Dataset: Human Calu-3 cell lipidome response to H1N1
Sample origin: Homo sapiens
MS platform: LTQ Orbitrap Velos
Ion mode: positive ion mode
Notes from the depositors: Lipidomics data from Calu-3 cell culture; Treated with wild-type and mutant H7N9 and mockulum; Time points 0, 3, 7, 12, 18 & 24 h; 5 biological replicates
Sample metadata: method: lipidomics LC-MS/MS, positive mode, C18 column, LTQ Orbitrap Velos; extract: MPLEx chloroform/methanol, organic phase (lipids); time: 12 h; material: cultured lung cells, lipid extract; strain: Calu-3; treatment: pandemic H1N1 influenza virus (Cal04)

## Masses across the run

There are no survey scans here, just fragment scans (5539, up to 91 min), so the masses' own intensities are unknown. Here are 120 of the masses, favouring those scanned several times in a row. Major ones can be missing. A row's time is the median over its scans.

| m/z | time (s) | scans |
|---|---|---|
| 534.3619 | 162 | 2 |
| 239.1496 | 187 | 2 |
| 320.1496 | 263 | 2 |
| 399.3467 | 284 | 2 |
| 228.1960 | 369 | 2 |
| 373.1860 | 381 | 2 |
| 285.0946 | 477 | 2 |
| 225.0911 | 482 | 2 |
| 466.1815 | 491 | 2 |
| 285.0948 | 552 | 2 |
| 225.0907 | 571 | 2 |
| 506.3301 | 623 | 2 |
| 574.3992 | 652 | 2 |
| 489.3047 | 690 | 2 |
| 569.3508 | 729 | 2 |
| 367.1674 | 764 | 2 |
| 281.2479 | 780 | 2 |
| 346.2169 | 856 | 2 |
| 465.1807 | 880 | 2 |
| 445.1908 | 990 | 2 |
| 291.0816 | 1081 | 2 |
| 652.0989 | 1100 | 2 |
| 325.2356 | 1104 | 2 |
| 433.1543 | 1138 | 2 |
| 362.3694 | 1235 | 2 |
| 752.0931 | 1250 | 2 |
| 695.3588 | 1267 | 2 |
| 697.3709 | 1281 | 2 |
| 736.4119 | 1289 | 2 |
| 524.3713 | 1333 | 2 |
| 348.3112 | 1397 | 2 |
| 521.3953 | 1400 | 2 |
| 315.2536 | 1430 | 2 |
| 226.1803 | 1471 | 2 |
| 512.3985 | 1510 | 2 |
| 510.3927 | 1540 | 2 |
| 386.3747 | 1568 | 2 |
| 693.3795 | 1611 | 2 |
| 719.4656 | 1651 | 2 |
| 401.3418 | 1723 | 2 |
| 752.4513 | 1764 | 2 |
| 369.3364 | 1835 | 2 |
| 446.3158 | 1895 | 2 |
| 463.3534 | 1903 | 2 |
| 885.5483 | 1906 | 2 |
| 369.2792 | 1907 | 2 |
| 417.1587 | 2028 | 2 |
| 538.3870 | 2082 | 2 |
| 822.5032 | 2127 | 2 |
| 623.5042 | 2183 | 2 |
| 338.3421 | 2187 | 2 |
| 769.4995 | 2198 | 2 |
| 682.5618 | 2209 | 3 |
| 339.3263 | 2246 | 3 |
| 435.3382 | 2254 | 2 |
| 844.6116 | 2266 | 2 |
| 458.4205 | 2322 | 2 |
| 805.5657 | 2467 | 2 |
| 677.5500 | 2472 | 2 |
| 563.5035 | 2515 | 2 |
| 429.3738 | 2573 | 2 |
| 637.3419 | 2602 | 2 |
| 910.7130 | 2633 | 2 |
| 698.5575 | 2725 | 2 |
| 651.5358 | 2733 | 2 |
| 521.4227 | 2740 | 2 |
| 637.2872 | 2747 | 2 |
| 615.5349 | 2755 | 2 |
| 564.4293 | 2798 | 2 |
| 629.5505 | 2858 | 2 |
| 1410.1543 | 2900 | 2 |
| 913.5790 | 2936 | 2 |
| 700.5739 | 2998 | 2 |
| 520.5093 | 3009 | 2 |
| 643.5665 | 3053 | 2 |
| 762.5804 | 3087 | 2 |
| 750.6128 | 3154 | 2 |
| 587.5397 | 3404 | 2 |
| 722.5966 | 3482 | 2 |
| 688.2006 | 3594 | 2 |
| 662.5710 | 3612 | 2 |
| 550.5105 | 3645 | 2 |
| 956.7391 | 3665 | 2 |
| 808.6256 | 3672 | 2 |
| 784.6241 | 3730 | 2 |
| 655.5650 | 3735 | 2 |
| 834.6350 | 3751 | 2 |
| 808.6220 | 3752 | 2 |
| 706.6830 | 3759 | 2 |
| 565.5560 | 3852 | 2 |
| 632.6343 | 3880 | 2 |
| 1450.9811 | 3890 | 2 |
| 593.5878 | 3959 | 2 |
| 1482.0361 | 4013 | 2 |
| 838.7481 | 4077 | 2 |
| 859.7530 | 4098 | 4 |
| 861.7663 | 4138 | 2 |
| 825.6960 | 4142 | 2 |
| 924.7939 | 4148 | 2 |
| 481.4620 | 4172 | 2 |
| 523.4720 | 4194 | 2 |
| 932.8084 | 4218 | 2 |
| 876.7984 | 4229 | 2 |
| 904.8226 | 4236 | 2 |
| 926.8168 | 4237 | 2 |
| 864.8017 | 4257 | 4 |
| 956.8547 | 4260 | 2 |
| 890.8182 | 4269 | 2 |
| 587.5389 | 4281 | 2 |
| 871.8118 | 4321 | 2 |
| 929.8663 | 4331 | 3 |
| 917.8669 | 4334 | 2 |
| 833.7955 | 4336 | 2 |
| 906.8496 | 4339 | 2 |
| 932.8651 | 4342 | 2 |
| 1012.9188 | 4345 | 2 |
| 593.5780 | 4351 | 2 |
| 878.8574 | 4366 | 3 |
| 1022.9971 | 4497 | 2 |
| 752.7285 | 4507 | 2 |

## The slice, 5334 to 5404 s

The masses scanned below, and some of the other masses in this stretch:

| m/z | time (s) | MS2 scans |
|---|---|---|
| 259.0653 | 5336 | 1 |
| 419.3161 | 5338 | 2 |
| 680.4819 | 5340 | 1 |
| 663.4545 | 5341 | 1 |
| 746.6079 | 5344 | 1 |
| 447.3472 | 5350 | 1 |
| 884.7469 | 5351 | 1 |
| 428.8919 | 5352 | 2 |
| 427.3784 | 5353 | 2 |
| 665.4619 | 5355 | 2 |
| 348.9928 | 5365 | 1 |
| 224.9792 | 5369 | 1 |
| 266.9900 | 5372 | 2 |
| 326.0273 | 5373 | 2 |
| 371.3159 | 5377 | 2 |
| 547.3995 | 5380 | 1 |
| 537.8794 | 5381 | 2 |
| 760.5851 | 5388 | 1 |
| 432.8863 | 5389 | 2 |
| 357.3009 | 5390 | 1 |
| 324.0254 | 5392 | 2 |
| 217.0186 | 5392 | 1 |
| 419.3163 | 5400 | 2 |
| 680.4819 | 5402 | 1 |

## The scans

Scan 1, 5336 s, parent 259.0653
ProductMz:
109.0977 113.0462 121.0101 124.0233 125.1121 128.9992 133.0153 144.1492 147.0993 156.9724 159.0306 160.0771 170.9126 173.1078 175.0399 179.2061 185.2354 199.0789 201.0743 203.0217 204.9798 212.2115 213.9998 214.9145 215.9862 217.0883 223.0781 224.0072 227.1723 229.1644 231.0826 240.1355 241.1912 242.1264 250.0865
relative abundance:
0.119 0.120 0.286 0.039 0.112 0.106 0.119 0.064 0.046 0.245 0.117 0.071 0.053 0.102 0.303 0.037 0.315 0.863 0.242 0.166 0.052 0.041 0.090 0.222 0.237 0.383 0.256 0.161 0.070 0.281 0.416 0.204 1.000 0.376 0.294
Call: Not annotated.

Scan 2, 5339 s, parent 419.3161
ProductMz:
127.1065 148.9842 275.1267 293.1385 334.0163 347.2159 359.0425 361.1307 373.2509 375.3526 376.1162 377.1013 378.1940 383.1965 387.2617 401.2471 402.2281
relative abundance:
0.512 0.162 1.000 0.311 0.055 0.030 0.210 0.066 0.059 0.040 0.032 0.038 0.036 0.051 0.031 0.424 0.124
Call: Tentative composition C26H43O4+. This scan alone may not settle the call. Much of the strong signal is not assigned to this ion.

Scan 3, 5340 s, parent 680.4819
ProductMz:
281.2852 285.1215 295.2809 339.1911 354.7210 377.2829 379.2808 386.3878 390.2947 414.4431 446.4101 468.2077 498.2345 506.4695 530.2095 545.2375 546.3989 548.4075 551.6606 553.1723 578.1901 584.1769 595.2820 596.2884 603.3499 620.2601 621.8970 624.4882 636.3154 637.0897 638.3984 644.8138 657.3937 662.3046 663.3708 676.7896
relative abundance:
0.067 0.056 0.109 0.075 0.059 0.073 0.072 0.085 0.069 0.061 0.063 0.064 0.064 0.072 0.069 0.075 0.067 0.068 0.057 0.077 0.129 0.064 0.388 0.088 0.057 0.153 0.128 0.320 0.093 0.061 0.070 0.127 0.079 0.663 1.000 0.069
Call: Tentative composition C42H67NO4P+. Another ion of the same compound would help confirm this.

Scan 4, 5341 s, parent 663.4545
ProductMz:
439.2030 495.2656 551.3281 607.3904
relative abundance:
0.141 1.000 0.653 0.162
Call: [M+H]+ of C42H63O4P, probably Tris(2,4-di-tert-butylphenyl)phosphate, CC(C)(C)c1ccc(OP(=O)(Oc2ccc(C(C)(C)C)cc2C(C)(C)C)Oc2ccc(C(C)(C)C)cc2C(C)(C)C)c(C(C)(C)C)c1.
Possible structures for C42H63O4P [M+H]+ (probability):
  0.80 Tris(2,4-di-tert-butylphenyl)phosphate, CC(C)(C)c1ccc(OP(=O)(Oc2ccc(C(C)(C)C)cc2C(C)(C)C)Oc2ccc(C(C)(C)C)cc2C(C)(C)C)c(C(C)(C)C)c1
  0.04 tris(3,5-ditert-butylphenyl) phosphate, CC(C)(C)c1cc(OP(=O)(Oc2cc(C(C)(C)C)cc(C(C)(C)C)c2)Oc2cc(C(C)(C)C)cc(C(C)(C)C)c2)cc(C(C)(C)C)c1
  0.16 something else
Peaks:
  439.2030 = C26H32O4P+
  495.2656 = C30H40O4P+
  551.3281 = C34H48O4P+
  607.3904 = C38H56O4P+

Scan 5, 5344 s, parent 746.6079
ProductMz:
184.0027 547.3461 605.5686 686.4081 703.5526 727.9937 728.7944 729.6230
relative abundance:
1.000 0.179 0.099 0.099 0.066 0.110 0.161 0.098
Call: Tentative composition C42H85NO7P+. This scan alone may not settle the call.

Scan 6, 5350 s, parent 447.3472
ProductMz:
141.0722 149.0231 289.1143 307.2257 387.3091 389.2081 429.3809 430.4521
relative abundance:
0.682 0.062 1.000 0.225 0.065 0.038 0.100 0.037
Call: Tentative composition C28H47O4+. Much of the strong signal is not assigned to this ion.

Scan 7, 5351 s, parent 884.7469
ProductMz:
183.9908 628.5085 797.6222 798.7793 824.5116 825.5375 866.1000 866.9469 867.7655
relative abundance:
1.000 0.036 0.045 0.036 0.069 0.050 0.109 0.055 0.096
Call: Tentative composition C52H103NO7P+. This scan alone may not settle the call.

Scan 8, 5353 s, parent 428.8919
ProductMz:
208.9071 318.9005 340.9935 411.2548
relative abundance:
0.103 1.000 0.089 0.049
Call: Likely inorganic or metal-containing ion. This scan alone may not settle the call.

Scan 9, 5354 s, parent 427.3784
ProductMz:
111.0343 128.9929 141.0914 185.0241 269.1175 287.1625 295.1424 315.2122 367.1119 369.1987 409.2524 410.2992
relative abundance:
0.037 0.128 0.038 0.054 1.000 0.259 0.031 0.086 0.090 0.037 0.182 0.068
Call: Tentative composition C26H51O4+. Much of the strong signal is not assigned to this ion.

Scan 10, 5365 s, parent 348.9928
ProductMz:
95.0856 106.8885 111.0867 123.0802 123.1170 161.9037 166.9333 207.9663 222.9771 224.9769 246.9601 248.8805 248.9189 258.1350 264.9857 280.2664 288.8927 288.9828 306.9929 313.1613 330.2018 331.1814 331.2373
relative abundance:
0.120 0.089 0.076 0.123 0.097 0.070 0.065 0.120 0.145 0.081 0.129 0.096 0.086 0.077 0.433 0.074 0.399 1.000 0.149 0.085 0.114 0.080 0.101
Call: Likely inorganic or metal-containing ion.

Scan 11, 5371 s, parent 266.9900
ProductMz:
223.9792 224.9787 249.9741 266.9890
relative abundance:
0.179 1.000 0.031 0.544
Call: Likely inorganic or metal-containing ion.

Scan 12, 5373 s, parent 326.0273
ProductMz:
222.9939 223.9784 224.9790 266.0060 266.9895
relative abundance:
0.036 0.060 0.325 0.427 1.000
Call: Likely inorganic or metal-containing ion. This scan alone may not settle the call.

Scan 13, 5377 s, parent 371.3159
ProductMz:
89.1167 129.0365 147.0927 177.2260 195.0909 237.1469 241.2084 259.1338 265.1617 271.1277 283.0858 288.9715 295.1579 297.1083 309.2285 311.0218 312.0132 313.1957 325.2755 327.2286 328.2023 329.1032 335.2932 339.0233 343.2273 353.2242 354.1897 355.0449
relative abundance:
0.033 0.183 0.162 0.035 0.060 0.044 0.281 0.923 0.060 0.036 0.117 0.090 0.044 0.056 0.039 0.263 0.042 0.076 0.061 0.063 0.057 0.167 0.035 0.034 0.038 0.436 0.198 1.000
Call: The ion is C22H43O4+. This scan alone may not settle the call. Much of the strong signal is not assigned to this ion.

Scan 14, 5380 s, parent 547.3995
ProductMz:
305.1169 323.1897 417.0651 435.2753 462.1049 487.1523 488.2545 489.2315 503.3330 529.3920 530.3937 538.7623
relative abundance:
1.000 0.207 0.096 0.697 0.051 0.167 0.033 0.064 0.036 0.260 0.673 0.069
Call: The ion is C33H55O6+. This scan alone may not settle the call.

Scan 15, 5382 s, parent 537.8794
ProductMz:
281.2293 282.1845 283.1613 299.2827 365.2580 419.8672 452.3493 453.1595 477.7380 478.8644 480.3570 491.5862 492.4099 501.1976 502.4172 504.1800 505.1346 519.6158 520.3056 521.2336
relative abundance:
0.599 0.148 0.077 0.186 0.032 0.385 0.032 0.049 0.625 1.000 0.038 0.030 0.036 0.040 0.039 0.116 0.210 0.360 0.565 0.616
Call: Likely inorganic or metal-containing ion. This scan alone may not settle the call.

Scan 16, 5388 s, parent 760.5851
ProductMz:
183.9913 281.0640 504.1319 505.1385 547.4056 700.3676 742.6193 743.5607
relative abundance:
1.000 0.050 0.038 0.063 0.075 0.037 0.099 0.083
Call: Tentative composition C42H83NO8P+. Likely class: Glycerophospholipids.
Peaks:
  183.9913 = C7H5O4P+•
  743.5607 = C42H80O8P+

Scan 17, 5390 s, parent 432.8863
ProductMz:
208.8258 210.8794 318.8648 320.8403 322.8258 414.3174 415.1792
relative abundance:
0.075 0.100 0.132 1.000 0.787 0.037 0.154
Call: Likely inorganic or metal-containing ion.

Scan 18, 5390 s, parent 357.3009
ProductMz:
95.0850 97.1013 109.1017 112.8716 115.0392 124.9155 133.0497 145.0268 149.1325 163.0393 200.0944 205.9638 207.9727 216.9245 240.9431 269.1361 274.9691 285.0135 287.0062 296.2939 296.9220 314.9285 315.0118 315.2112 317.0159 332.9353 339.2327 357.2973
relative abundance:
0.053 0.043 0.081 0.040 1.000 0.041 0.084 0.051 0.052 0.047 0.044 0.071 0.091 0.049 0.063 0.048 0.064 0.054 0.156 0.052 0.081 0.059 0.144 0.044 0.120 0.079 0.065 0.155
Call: Ion C21H41O4+, likely [M+H]+ of C21H40O4; structure open. Likely class: Fatty Acyls.
Possible structures for C21H40O4 [M+H]+ (probability):
  0.13 5-hexadecoxy-5-oxopentanoic acid, CCCCCCCCCCCCCCCCOC(=O)CCCC(=O)O
  0.07 bis(2-ethylhexyl) pentanedioate, CCCCC(CC)COC(=O)CCCC(=O)OCC(CC)CCCC
  0.80 something else
Peaks:
  95.0850 = C7H11+
  97.1013 = C7H13+
  109.1017 = C8H13+
  115.0392 = C5H7O3+
  133.0497 = C5H9O4+
  149.1325 = C11H17+
  357.2973 = C21H41O4+ precursor

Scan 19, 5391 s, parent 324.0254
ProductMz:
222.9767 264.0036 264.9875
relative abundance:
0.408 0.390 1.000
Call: Losses from the precursor: C2H4O2 to 264.0036. Candidate ion formulas, none certain: C8H16KNO8P+ 0.08.

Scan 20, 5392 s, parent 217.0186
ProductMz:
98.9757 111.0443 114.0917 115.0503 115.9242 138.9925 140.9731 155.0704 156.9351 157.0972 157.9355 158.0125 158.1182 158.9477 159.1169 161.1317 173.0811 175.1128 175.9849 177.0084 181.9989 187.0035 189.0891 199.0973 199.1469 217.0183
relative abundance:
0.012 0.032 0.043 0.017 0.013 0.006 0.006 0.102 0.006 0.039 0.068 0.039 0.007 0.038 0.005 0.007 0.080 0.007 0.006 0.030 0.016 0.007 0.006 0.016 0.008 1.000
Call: Low-mass fragments fit 111.0443 C6H7O2+.

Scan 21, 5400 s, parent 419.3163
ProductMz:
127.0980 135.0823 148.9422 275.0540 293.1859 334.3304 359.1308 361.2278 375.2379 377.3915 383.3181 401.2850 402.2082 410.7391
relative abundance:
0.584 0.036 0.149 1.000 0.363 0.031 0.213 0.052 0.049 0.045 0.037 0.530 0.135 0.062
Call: Tentative composition C26H43O4+. This scan alone may not settle the call. Much of the strong signal is not assigned to this ion.

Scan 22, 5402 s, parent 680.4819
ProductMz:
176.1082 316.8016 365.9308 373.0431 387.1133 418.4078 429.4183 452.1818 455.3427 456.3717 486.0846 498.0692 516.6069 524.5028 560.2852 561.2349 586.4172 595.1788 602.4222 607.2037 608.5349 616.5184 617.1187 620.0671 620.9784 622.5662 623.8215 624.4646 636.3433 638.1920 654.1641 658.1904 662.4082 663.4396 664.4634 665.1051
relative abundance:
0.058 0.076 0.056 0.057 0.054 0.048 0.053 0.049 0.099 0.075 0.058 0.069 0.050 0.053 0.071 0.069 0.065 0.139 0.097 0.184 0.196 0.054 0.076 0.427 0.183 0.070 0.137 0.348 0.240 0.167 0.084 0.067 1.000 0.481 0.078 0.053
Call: Tentative composition C42H67NO4P+. Another ion of the same compound would help confirm this.

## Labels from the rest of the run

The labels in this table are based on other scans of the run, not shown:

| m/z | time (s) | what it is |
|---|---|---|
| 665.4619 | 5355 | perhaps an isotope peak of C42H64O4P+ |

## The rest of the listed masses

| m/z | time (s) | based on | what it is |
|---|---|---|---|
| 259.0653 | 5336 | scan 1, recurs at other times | unknown (perhaps background, or a peak's tail) |
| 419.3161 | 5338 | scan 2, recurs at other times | tentatively C26H43O4+ (the spectrum may be mixed) (perhaps background, or a peak's tail) |
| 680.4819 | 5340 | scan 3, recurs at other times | tentatively C42H67NO4P+ (perhaps background, or a peak's tail) |
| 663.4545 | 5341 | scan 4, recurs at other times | likely Tris(2,4-di-tert-butylphenyl)phosphate, C42H63O4P [M+H]+, usually a lab contaminant (perhaps background, or a peak's tail) |
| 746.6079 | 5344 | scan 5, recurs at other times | tentatively C42H85NO7P+ (perhaps background, or a peak's tail) |
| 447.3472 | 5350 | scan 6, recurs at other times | tentatively C28H47O4+ (the spectrum may be mixed) (perhaps background, or a peak's tail) |
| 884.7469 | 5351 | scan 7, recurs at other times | tentatively C52H103NO7P+ (perhaps background, or a peak's tail) |
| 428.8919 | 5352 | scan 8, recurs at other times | probably an inorganic or metal-containing ion (perhaps background, or a peak's tail) |
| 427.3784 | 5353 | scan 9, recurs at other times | tentatively C26H51O4+ (the spectrum may be mixed) (perhaps background, or a peak's tail) |
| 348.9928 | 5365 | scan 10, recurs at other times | probably an inorganic or metal-containing ion (perhaps background, or a peak's tail) |
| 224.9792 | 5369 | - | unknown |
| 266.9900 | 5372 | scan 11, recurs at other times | probably an inorganic or metal-containing ion (perhaps background, or a peak's tail) |
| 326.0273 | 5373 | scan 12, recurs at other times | probably an inorganic or metal-containing ion (perhaps background, or a peak's tail) |
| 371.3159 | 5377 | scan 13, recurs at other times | probably C22H43O4+ (the spectrum may be mixed) (perhaps background, or a peak's tail) |
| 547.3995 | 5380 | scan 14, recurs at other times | probably C33H55O6+ (perhaps background, or a peak's tail) |
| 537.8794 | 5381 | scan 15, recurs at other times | probably an inorganic or metal-containing ion (perhaps background, or a peak's tail) |
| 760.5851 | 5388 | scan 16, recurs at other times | tentatively C42H83NO8P+ (perhaps background, or a peak's tail) |
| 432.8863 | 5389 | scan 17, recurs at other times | probably an inorganic or metal-containing ion (perhaps background, or a peak's tail) |
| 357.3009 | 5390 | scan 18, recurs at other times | probably C21H40O4 [M+H]+ (perhaps background, or a peak's tail) |
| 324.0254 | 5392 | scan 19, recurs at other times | unknown (perhaps background, or a peak's tail) |
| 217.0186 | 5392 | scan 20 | unknown |
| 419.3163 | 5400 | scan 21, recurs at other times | tentatively C26H43O4+ (the spectrum may be mixed) (perhaps background, or a peak's tail) |
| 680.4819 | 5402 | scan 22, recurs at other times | tentatively C42H67NO4P+ (perhaps background, or a peak's tail) |